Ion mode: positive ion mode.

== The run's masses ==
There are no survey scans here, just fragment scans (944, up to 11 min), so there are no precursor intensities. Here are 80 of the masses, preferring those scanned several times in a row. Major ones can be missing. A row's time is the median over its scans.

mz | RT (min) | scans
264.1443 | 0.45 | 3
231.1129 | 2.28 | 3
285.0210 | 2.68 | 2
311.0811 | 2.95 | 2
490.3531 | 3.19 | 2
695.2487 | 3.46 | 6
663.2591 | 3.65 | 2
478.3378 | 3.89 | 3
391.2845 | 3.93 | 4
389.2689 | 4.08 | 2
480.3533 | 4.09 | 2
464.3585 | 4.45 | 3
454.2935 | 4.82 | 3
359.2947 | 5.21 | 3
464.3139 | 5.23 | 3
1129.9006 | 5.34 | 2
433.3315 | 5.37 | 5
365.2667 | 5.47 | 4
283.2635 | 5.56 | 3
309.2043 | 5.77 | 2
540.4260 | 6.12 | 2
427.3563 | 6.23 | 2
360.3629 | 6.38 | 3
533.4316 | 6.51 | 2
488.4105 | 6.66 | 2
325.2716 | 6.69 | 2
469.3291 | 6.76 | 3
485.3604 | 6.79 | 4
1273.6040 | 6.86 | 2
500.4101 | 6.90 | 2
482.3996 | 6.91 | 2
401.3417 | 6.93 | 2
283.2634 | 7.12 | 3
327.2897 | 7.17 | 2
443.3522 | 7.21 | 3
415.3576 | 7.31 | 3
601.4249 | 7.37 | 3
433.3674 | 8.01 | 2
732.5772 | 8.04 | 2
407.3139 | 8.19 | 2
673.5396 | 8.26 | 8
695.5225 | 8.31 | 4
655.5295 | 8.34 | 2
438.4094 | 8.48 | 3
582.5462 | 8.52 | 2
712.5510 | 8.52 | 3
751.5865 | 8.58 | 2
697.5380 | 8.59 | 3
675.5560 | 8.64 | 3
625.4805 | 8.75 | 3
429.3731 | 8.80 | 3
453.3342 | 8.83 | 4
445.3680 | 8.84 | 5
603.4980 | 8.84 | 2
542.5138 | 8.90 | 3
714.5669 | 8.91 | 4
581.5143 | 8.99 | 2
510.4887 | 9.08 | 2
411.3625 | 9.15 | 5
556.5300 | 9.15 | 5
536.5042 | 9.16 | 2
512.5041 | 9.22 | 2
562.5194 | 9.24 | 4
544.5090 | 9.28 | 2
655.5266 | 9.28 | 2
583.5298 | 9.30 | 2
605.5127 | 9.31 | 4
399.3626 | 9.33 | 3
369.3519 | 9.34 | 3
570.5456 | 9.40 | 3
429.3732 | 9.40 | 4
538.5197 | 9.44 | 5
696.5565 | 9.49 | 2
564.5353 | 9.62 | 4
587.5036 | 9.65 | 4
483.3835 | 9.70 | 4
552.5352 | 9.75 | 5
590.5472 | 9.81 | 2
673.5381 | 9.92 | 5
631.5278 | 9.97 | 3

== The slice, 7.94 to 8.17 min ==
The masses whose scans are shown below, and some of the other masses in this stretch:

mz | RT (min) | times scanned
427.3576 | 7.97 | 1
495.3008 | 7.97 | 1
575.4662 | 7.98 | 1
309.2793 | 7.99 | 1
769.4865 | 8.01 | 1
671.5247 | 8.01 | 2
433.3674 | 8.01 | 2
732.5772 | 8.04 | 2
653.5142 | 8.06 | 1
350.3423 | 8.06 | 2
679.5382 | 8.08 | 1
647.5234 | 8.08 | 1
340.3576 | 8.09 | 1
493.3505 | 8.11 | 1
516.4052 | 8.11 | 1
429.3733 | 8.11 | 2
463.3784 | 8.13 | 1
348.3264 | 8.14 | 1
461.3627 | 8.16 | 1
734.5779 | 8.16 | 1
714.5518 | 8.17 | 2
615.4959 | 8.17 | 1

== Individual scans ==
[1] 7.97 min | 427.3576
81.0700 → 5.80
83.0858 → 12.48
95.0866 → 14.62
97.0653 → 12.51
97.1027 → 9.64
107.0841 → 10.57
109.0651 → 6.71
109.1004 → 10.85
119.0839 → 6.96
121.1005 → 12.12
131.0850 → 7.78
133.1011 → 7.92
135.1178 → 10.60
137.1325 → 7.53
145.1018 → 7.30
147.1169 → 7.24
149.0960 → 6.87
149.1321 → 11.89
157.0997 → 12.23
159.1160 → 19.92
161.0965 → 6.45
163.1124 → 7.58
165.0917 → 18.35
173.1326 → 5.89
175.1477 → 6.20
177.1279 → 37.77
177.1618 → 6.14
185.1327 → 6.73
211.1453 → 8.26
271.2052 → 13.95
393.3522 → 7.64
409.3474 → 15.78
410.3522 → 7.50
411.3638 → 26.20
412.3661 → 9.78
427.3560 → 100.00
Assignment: Composition C29H47O2+; not identified further. Estimated probability 0.99. Likely class: Steroids and steroid derivatives.
Ranked candidates for C29H46O2 [M+H]+:
CC(C)C(=O)CCC(C)C1CCC2C3CC=C4C(C)(CCC(O)C45CC5)C3CCC12C: 15%
6-Hydroxystigmasta-4,22-dien-3-one, CCC(C=CC(C)C1CCC2C3CC(O)C4=CC(=O)CCC4(C)C3CCC12C)C(C)C: 15%
CCC(C=CC(C)C1CCC2C3CC(=O)C4CC5OC5CC4(C)C3CCC12C)C(C)C: 9%
CCC(C=CC(C)C1CCC2C3C(O)CC4=CC(=O)CCC4(C)C3CCC12C)C(C)C: 8%
CC(C)CCCC(C)C1CCC2C3CC=C4C(C)(CCC(O)C45CC5)C3C(=O)CC12C: 4%
other: 49%
Peak formulas, by exact mass:
81.0700 = C6H9+
83.0858 = C6H11+
97.0653 = C6H9O+
109.0651 = C7H9O+
109.1004 = C8H13+
121.1005 = C9H13+
131.0850 = C10H11+
133.1011 = C10H13+
135.1178 = C10H15+
137.1325 = C10H17+
145.1018 = C11H13+
147.1169 = C11H15+
149.0960 = C10H13O+
149.1321 = C11H17+
159.1160 = C12H15+
161.0965 = C11H13O+
163.1124 = C11H15O+
165.0917 = C10H13O2+
173.1326 = C13H17+
175.1477 = C13H19+
177.1279 = C12H17O+
185.1327 = C14H17+
271.2052 = C19H27O+
409.3474 = C29H45O+
427.3560 = C29H47O2+ (precursor)

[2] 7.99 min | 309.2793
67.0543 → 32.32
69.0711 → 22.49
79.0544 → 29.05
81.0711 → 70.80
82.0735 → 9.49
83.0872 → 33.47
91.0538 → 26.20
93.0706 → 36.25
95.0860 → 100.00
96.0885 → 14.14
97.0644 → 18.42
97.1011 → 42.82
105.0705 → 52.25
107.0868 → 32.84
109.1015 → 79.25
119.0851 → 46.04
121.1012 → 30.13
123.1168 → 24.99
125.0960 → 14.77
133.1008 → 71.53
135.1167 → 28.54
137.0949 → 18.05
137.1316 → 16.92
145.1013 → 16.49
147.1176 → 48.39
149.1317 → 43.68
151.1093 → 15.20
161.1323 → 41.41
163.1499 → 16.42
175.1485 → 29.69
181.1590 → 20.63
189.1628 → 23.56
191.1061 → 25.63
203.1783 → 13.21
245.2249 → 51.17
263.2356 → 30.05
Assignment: Likely formula C20H36O2 ([M+H]+, ion C20H37O2+). Estimated probability 0.93. Likely class: Fatty Acyls.
Peak formulas, by exact mass:
67.0543 = C5H7+
79.0544 = C6H7+
91.0538 = C7H7+
93.0706 = C7H9+
95.0860 = C7H11+
97.0644 = C6H9O+
97.1011 = C7H13+
105.0705 = C8H9+
109.1015 = C8H13+
119.0851 = C9H11+
121.1012 = C9H13+
123.1168 = C9H15+
125.0960 = C8H13O+
133.1008 = C10H13+
135.1167 = C10H15+
137.1316 = C10H17+
145.1013 = C11H13+
147.1176 = C11H15+
149.1317 = C11H17+
161.1323 = C12H17+
181.1590 = C12H21O+

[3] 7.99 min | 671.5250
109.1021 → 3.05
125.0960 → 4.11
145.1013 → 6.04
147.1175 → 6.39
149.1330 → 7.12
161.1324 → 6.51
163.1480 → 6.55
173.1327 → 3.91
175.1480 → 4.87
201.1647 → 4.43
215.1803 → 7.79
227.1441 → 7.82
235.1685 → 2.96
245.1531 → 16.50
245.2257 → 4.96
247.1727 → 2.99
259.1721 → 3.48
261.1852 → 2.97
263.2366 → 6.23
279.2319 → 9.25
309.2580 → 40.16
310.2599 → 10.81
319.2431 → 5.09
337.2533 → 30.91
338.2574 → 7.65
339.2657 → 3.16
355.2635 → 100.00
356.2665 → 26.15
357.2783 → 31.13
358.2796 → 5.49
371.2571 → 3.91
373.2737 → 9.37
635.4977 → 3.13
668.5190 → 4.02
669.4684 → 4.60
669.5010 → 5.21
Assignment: Likely formula C42H70O6 ([M+H]+, ion C42H71O6+). Estimated probability 0.92.
Peak formulas, by exact mass:
125.0960 = C8H13O+
145.1013 = C11H13+
147.1175 = C11H15+
149.1330 = C11H17+
161.1324 = C12H17+
163.1480 = C12H19+
175.1480 = C13H19+
201.1647 = C15H21+
215.1803 = C16H23+
245.1531 = C16H21O2+
245.2257 = C18H29+
263.2366 = C18H31O+
279.2319 = C18H31O2+
309.2580 = C23H33+
319.2431 = C24H31+
337.2533 = C24H33O+
355.2635 = C24H35O2+
357.2783 = C24H37O2+
373.2737 = C24H37O3+

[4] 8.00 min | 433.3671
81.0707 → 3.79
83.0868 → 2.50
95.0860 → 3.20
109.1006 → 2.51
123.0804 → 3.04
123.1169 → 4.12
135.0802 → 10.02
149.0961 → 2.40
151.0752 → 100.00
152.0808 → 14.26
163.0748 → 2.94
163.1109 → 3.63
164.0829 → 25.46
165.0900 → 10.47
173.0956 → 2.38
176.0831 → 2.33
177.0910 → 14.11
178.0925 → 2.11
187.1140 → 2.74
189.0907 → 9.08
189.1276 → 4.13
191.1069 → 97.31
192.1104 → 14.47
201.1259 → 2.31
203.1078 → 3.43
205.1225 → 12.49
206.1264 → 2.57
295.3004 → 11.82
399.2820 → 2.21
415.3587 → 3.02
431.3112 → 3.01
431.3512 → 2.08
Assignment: Tentative composition C28H49O3+. Estimated probability 0.62. Likely class: Prenol lipids.
Ranked candidates for C28H48O3 [M+H]+:
13'-Hydroxy-gamma-tocopherol, Cc1c(O)cc2c(c1C)OC(C)(CCCC(C)CCCC(C)CCCC(C)CO)CC2: 10%
Cc1c(O)cc2c(c1C)OC(C)(CCCC(C)CCCC(C)CCCC(C)C)C(O)C2 (in silico): 3%
Cc1cc(O)c(C)c2c1OC(C)(CCCC(C)CCCC(C)CCCC(C)CO)CC2 (in silico): 3%
other: 84%
Peak formulas, by exact mass:
123.1169 = C9H15+
135.0802 = C9H11O+
151.0752 = C9H11O2+
164.0829 = C10H12O2+•
177.0910 = C11H13O2+
189.0907 = C12H13O2+
189.1276 = C13H17O+
191.1069 = C12H15O2+
205.1225 = C13H17O2+
295.3004 = C20H39O+

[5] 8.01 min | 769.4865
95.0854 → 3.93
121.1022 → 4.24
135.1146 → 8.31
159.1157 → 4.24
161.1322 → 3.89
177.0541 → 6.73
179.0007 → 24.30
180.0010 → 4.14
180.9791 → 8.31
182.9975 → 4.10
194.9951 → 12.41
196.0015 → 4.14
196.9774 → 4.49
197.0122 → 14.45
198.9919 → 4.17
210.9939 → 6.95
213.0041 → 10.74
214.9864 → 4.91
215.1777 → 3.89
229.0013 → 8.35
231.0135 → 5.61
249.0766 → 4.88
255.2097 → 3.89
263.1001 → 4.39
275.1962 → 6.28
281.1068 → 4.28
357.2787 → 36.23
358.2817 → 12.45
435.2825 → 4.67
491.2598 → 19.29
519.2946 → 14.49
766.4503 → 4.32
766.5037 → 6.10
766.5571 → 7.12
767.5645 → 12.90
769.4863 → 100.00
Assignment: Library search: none. No confident formula. Low-mass fragments fit 161.1322 C12H17+, 95.0854 C7H11+.

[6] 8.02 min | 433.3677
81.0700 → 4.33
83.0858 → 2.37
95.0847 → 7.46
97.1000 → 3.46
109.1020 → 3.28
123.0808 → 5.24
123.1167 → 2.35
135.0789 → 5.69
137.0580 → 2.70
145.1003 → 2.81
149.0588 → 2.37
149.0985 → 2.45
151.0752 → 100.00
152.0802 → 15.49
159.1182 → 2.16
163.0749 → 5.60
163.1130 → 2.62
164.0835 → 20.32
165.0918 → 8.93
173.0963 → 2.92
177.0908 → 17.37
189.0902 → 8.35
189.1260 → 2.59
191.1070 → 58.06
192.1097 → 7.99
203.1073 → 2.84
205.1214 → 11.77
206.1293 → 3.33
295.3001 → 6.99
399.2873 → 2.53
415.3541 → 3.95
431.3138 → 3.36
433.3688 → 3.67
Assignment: Tentative composition C28H49O3+. Estimated probability 0.62. Likely class: Prenol lipids.
Ranked candidates for C28H48O3 [M+H]+:
13'-Hydroxy-gamma-tocopherol, Cc1c(O)cc2c(c1C)OC(C)(CCCC(C)CCCC(C)CCCC(C)CO)CC2: 10%
Cc1c(O)cc2c(c1C)OC(C)(CCCC(C)CCCC(C)CCCC(C)C)C(O)C2 (in silico): 3%
Cc1cc(O)c(C)c2c1OC(C)(CCCC(C)CCCC(C)CCCC(C)CO)CC2 (in silico): 3%
other: 84%
Peak formulas, by exact mass:
81.0700 = C6H9+
95.0847 = C7H11+
123.0808 = C8H11O+
151.0752 = C9H11O2+
163.0749 = C10H11O2+
164.0835 = C10H12O2+•
165.0918 = C10H13O2+
177.0908 = C11H13O2+
189.0902 = C12H13O2+
191.1070 = C12H15O2+
205.1214 = C13H17O2+
295.3001 = C20H39O+
433.3688 = C28H49O3+ (precursor)

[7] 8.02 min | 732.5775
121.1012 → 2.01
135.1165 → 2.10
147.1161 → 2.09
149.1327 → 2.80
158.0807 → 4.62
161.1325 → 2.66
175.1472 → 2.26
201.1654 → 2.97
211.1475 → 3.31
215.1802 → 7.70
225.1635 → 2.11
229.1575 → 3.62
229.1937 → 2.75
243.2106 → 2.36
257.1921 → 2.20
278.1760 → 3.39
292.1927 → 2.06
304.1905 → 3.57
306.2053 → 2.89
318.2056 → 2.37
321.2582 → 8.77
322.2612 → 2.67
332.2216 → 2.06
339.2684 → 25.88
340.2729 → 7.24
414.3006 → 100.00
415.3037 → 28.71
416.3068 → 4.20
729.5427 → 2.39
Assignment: Likely formula C44H77NO7 ([M+H]+, ion C44H78NO7+). Estimated probability 0.87.
Ranked candidates for C44H77NO7 [M+H]+:
CCCCCCC(O)CCCCCCCCCCC(=O)OC1CCC2(C)C(CCC3C2CC(O)C2(C)C(C(C)CCC(=O)NCC(=O)O)CCC32)C1 (in silico): 16%
other: 84%
Peak formulas, by exact mass:
158.0807 = C7H12NO3+
215.1802 = C16H23+
321.2582 = C24H33+
339.2684 = C24H35O+
414.3006 = C26H40NO3+

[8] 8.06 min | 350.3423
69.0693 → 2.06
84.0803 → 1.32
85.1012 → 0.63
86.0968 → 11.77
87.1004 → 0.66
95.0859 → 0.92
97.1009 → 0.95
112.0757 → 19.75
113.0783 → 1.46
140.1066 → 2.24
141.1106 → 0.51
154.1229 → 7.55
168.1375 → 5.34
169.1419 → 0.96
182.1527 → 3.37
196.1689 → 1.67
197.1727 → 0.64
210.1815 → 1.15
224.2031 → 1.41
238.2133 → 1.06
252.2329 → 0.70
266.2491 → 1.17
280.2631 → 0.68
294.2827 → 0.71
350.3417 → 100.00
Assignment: Probably FA 18:1 amide of piperidine, C23H43NO, as [M+H]+. Estimated probability 0.84.
Peak formulas, by exact mass:
69.0693 = C5H9+
84.0803 = C5H10N+
86.0968 = C5H12N+
95.0859 = C7H11+
97.1009 = C7H13+
112.0757 = C6H10NO+
140.1066 = C8H14NO+
154.1229 = C9H16NO+
168.1375 = C10H18NO+
196.1689 = C12H22NO+
350.3417 = C23H44NO+ (precursor)

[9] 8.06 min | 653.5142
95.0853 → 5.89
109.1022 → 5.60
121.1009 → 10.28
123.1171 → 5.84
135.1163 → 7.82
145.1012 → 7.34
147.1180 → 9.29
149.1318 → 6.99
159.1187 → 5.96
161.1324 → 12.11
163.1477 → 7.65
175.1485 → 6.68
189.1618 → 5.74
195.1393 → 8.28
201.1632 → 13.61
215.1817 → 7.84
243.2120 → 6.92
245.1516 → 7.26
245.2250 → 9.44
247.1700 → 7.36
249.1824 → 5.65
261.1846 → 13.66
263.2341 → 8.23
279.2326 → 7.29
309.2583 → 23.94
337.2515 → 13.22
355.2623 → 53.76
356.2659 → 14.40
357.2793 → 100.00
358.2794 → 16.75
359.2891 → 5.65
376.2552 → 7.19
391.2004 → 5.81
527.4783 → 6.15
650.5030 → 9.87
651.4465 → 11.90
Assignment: Comes out with scan 3, and the two masses fit one molecule, C42H70O6, as [M+H]+ there and [M+H-H2O]+ here. That would make the ion C42H69O5+.
Ranked candidates for C42H68O5 [M+H]+:
CCCCCC=CCC=CCC=CCCCCC(=O)OC1CCC2(C)C(CCC3C2CC(O)C2(C)C(C(C)CCC(=O)O)CCC32)C1 (in silico): 19%
other: 81%
Peak formulas, by exact mass:
95.0853 = C7H11+
109.1022 = C8H13+
121.1009 = C9H13+
123.1171 = C9H15+
135.1163 = C10H15+
145.1012 = C11H13+
149.1318 = C11H17+
161.1324 = C12H17+
163.1477 = C12H19+
175.1485 = C13H19+
201.1632 = C15H21+
247.1700 = C16H23O2+
261.1846 = C17H25O2+
279.2326 = C18H31O2+
309.2583 = C23H33+
355.2623 = C24H35O2+
357.2793 = C24H37O2+

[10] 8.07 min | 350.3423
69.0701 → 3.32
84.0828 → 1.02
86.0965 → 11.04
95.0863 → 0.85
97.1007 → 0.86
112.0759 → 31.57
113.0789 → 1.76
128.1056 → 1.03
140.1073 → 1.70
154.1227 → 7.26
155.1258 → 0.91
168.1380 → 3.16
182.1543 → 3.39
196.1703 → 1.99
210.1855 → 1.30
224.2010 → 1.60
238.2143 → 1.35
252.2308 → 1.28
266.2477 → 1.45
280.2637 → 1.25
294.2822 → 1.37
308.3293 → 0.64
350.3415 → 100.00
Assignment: Probably FA 18:1 amide of piperidine, C23H43NO, as [M+H]+. Estimated probability 0.84.
Peak formulas, by exact mass:
69.0701 = C5H9+
86.0965 = C5H12N+
112.0759 = C6H10NO+
140.1073 = C8H14NO+
154.1227 = C9H16NO+
168.1380 = C10H18NO+
182.1543 = C11H20NO+
196.1703 = C12H22NO+
210.1855 = C13H24NO+
224.2010 = C14H26NO+
266.2477 = C17H32NO+
350.3415 = C23H44NO+ (precursor)

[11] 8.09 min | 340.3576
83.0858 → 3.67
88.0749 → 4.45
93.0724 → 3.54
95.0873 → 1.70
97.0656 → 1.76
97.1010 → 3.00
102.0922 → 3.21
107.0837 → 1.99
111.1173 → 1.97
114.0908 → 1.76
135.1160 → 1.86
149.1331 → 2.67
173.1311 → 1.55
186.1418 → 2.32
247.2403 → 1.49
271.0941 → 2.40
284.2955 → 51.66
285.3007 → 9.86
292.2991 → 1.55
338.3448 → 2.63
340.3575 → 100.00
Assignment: Likely formula C22H45NO ([M+H]+, ion C22H46NO+). Estimated probability 0.93. Likely class: Fatty Acyls.
Ranked candidates for C22H45NO [M+H]+:
N-butyloctadecanamide, CCCCCCCCCCCCCCCCCC(=O)NCCCC: 23%
other: 77%
Peak formulas, by exact mass:
83.0858 = C6H11+
88.0749 = C4H10NO+
97.1010 = C7H13+
102.0922 = C5H12NO+
149.1331 = C11H17+
284.2955 = C18H38NO+
340.3575 = C22H46NO+ (precursor)

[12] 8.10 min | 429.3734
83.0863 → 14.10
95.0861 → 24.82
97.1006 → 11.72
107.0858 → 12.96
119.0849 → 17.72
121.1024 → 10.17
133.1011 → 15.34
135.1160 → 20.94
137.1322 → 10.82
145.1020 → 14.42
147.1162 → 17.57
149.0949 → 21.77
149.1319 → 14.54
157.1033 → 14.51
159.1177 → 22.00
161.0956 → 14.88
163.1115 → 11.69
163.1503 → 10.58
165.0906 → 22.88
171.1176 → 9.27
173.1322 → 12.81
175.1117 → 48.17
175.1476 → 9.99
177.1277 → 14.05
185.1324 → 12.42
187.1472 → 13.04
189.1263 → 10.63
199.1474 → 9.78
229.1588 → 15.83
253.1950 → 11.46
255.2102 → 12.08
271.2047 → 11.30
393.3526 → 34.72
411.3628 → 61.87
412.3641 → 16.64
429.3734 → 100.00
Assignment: [M+H]+ of C29H48O2; a weak lead is CCC(CCC(C)C1CCC2C3C(=O)C=C4CC(O)CCC4(C)C3CCC12C)C(C)C or something close to it. Estimated probability 0.50. Likely class: Steroids and steroid derivatives.
Ranked candidates for C29H48O2 [M+H]+:
CCC(CCC(C)C1CCC2C3C(=O)C=C4CC(O)CCC4(C)C3CCC12C)C(C)C: 24%
6alpha-hydroxystigmast-4-en-3-one, CCC(CCC(C)C1CCC2C3CC(O)C4=CC(=O)CCC4(C)C3CCC12C)C(C)C: 10%
CCC(CCC(C)C1CCC2C3C(C=O)=C4CC(O)CCC4(C)C3CCC12C)C(C)C: 5%
other: 61%
Peak formulas, by exact mass:
83.0863 = C6H11+
95.0861 = C7H11+
97.1006 = C7H13+
107.0858 = C8H11+
119.0849 = C9H11+
133.1011 = C10H13+
135.1160 = C10H15+
137.1322 = C10H17+
145.1020 = C11H13+
147.1162 = C11H15+
149.1319 = C11H17+
159.1177 = C12H15+
161.0956 = C11H13O+
163.1115 = C11H15O+
165.0906 = C10H13O2+
171.1176 = C13H15+
173.1322 = C13H17+
175.1117 = C12H15O+
175.1476 = C13H19+
177.1277 = C12H17O+
185.1324 = C14H17+
199.1474 = C15H19+
229.1588 = C16H21O+
255.2102 = C19H27+
393.3526 = C29H45+
411.3628 = C29H47O+
429.3734 = C29H49O2+ (precursor)

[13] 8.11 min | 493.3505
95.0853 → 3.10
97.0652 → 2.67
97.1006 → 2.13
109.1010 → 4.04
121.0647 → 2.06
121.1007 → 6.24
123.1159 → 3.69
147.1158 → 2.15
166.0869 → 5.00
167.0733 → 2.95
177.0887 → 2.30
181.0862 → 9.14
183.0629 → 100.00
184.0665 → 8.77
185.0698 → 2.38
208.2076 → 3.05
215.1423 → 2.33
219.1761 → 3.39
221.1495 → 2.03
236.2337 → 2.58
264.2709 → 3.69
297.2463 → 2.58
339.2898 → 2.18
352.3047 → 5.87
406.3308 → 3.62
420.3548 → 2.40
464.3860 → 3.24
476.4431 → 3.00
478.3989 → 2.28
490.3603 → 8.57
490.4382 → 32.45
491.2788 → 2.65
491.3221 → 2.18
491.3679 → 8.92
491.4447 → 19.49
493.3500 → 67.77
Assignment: Tentative composition C27H50NaO6+.
Peak formulas, by exact mass:
109.1010 = C8H13+
121.1007 = C9H13+
181.0862 = C10H13O3+
183.0629 = C7H12NaO4+
493.3500 = C27H50NaO6+ (precursor)

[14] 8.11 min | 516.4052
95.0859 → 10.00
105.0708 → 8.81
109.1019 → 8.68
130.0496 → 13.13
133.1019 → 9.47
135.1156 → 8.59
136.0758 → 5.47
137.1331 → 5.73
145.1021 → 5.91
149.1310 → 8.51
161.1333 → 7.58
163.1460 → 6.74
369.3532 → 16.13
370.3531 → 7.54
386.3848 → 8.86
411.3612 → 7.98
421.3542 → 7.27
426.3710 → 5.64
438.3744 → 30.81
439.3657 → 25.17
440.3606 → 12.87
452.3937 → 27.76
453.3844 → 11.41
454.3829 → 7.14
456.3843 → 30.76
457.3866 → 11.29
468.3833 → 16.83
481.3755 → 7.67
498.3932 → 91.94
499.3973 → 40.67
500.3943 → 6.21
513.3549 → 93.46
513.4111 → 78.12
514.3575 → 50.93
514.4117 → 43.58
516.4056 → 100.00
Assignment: Tentative composition C32H54NO4+.

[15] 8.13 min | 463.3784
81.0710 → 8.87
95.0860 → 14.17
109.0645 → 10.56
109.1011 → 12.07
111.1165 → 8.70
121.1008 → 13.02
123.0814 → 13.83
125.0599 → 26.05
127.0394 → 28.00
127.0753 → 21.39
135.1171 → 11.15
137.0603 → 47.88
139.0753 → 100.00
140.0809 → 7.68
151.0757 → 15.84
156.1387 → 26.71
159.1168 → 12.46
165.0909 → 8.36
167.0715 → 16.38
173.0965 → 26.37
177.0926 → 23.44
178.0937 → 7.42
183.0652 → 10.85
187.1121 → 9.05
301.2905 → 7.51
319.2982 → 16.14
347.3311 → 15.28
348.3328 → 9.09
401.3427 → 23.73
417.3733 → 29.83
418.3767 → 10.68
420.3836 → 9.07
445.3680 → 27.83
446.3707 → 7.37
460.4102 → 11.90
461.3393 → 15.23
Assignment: Likely formula C29H50O4 ([M+H]+, ion C29H51O4+). Estimated probability 0.92.
Ranked candidates for C29H50O4 [M+H]+:
Alpha-Tocospiro A, CC(=O)C1(O)C(C)=C(C)C(=O)C12CCC(C)(CCCC(C)CCCC(C)CCCC(C)C)O2: 30%
CC(=O)C12OC(C)(CCCC(C)CCCC(C)CCCC(C)C)CCC1(O)C(=O)C(C)=C2C: 7%
CC1=C(C)C(=O)C2(C)OC(C)(CCCC(C)CCCC(C)CCCC(C)C)CCC2(O)C1=O: 4%
CC1=C(C)C(=O)C2(CCC(C)(CCCC(C)CCCC(C)CCCC(C)C)O2)C(C)(O)C1=O: 3%
other: 56%
Peak formulas, by exact mass:
95.0860 = C7H11+
109.0645 = C7H9O+
109.1011 = C8H13+
111.1165 = C8H15+
121.1008 = C9H13+
123.0814 = C8H11O+
125.0599 = C7H9O2+
127.0394 = C6H7O3+
127.0753 = C7H11O2+
135.1171 = C10H15+
137.0603 = C8H9O2+
139.0753 = C8H11O2+
151.0757 = C9H11O2+
159.1168 = C12H15+
165.0909 = C10H13O2+
173.0965 = C12H13O+
183.0652 = C9H11O4+
187.1121 = C13H15O+
347.3311 = C24H43O+
401.3427 = C27H45O2+
417.3733 = C28H49O2+
445.3680 = C29H49O3+

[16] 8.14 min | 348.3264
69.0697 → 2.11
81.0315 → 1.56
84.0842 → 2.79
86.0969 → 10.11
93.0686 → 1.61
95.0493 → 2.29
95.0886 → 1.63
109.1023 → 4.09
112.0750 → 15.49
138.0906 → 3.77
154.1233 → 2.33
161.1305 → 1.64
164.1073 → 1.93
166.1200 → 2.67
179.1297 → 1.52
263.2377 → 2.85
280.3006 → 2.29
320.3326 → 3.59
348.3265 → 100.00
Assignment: Composition C23H42NO+; not identified further. Estimated probability 1.00. Likely class: Piperidines.
Peak formulas, by exact mass:
69.0697 = C5H9+
86.0969 = C5H12N+
95.0493 = C6H7O+
112.0750 = C6H10NO+
138.0906 = C8H12NO+
154.1233 = C9H16NO+
164.1073 = C10H14NO+
263.2377 = C18H31O+
280.3006 = C19H38N+
348.3265 = C23H42NO+ (precursor)

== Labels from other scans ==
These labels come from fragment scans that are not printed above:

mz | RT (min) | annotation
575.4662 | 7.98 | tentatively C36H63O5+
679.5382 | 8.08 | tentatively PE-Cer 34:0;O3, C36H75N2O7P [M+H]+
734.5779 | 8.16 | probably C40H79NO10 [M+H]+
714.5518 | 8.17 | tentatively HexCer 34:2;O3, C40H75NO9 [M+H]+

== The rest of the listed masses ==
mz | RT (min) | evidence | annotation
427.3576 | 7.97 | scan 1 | C29H47O2+
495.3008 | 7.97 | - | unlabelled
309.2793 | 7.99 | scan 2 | probably C20H36O2 [M+H]+
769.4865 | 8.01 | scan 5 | unlabelled
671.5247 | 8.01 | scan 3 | probably C42H70O6 [M+H]+
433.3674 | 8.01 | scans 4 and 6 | tentatively C28H49O3+
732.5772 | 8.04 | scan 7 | probably C44H77NO7 [M+H]+
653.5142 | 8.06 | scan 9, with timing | probably [M+H-H2O]+ of the molecule that gives 671.5247 (C42H70O6)
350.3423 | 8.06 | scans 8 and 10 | likely FA 18:1 amide of piperidine, C23H43NO [M+H]+
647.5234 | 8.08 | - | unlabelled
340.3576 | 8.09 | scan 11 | probably C22H45NO [M+H]+
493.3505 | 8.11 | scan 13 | tentatively C27H50NaO6+
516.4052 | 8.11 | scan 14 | tentatively C32H54NO4+
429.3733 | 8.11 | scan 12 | tentatively CCC(CCC(C)C1CCC2C3C(=O)C=C4CC(O)CCC4(C)C3CCC12C)C(C)C or an isomer, C29H48O2 [M+H]+
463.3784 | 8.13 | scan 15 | probably C29H50O4 [M+H]+
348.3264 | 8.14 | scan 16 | C23H42NO+
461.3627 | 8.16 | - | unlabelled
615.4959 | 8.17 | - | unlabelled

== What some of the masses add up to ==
- At 8.01 min, 2 masses probably come from one molecule, C42H70O6: 671.5247 [M+H]+ and 653.5142 [M+H-H2O]+.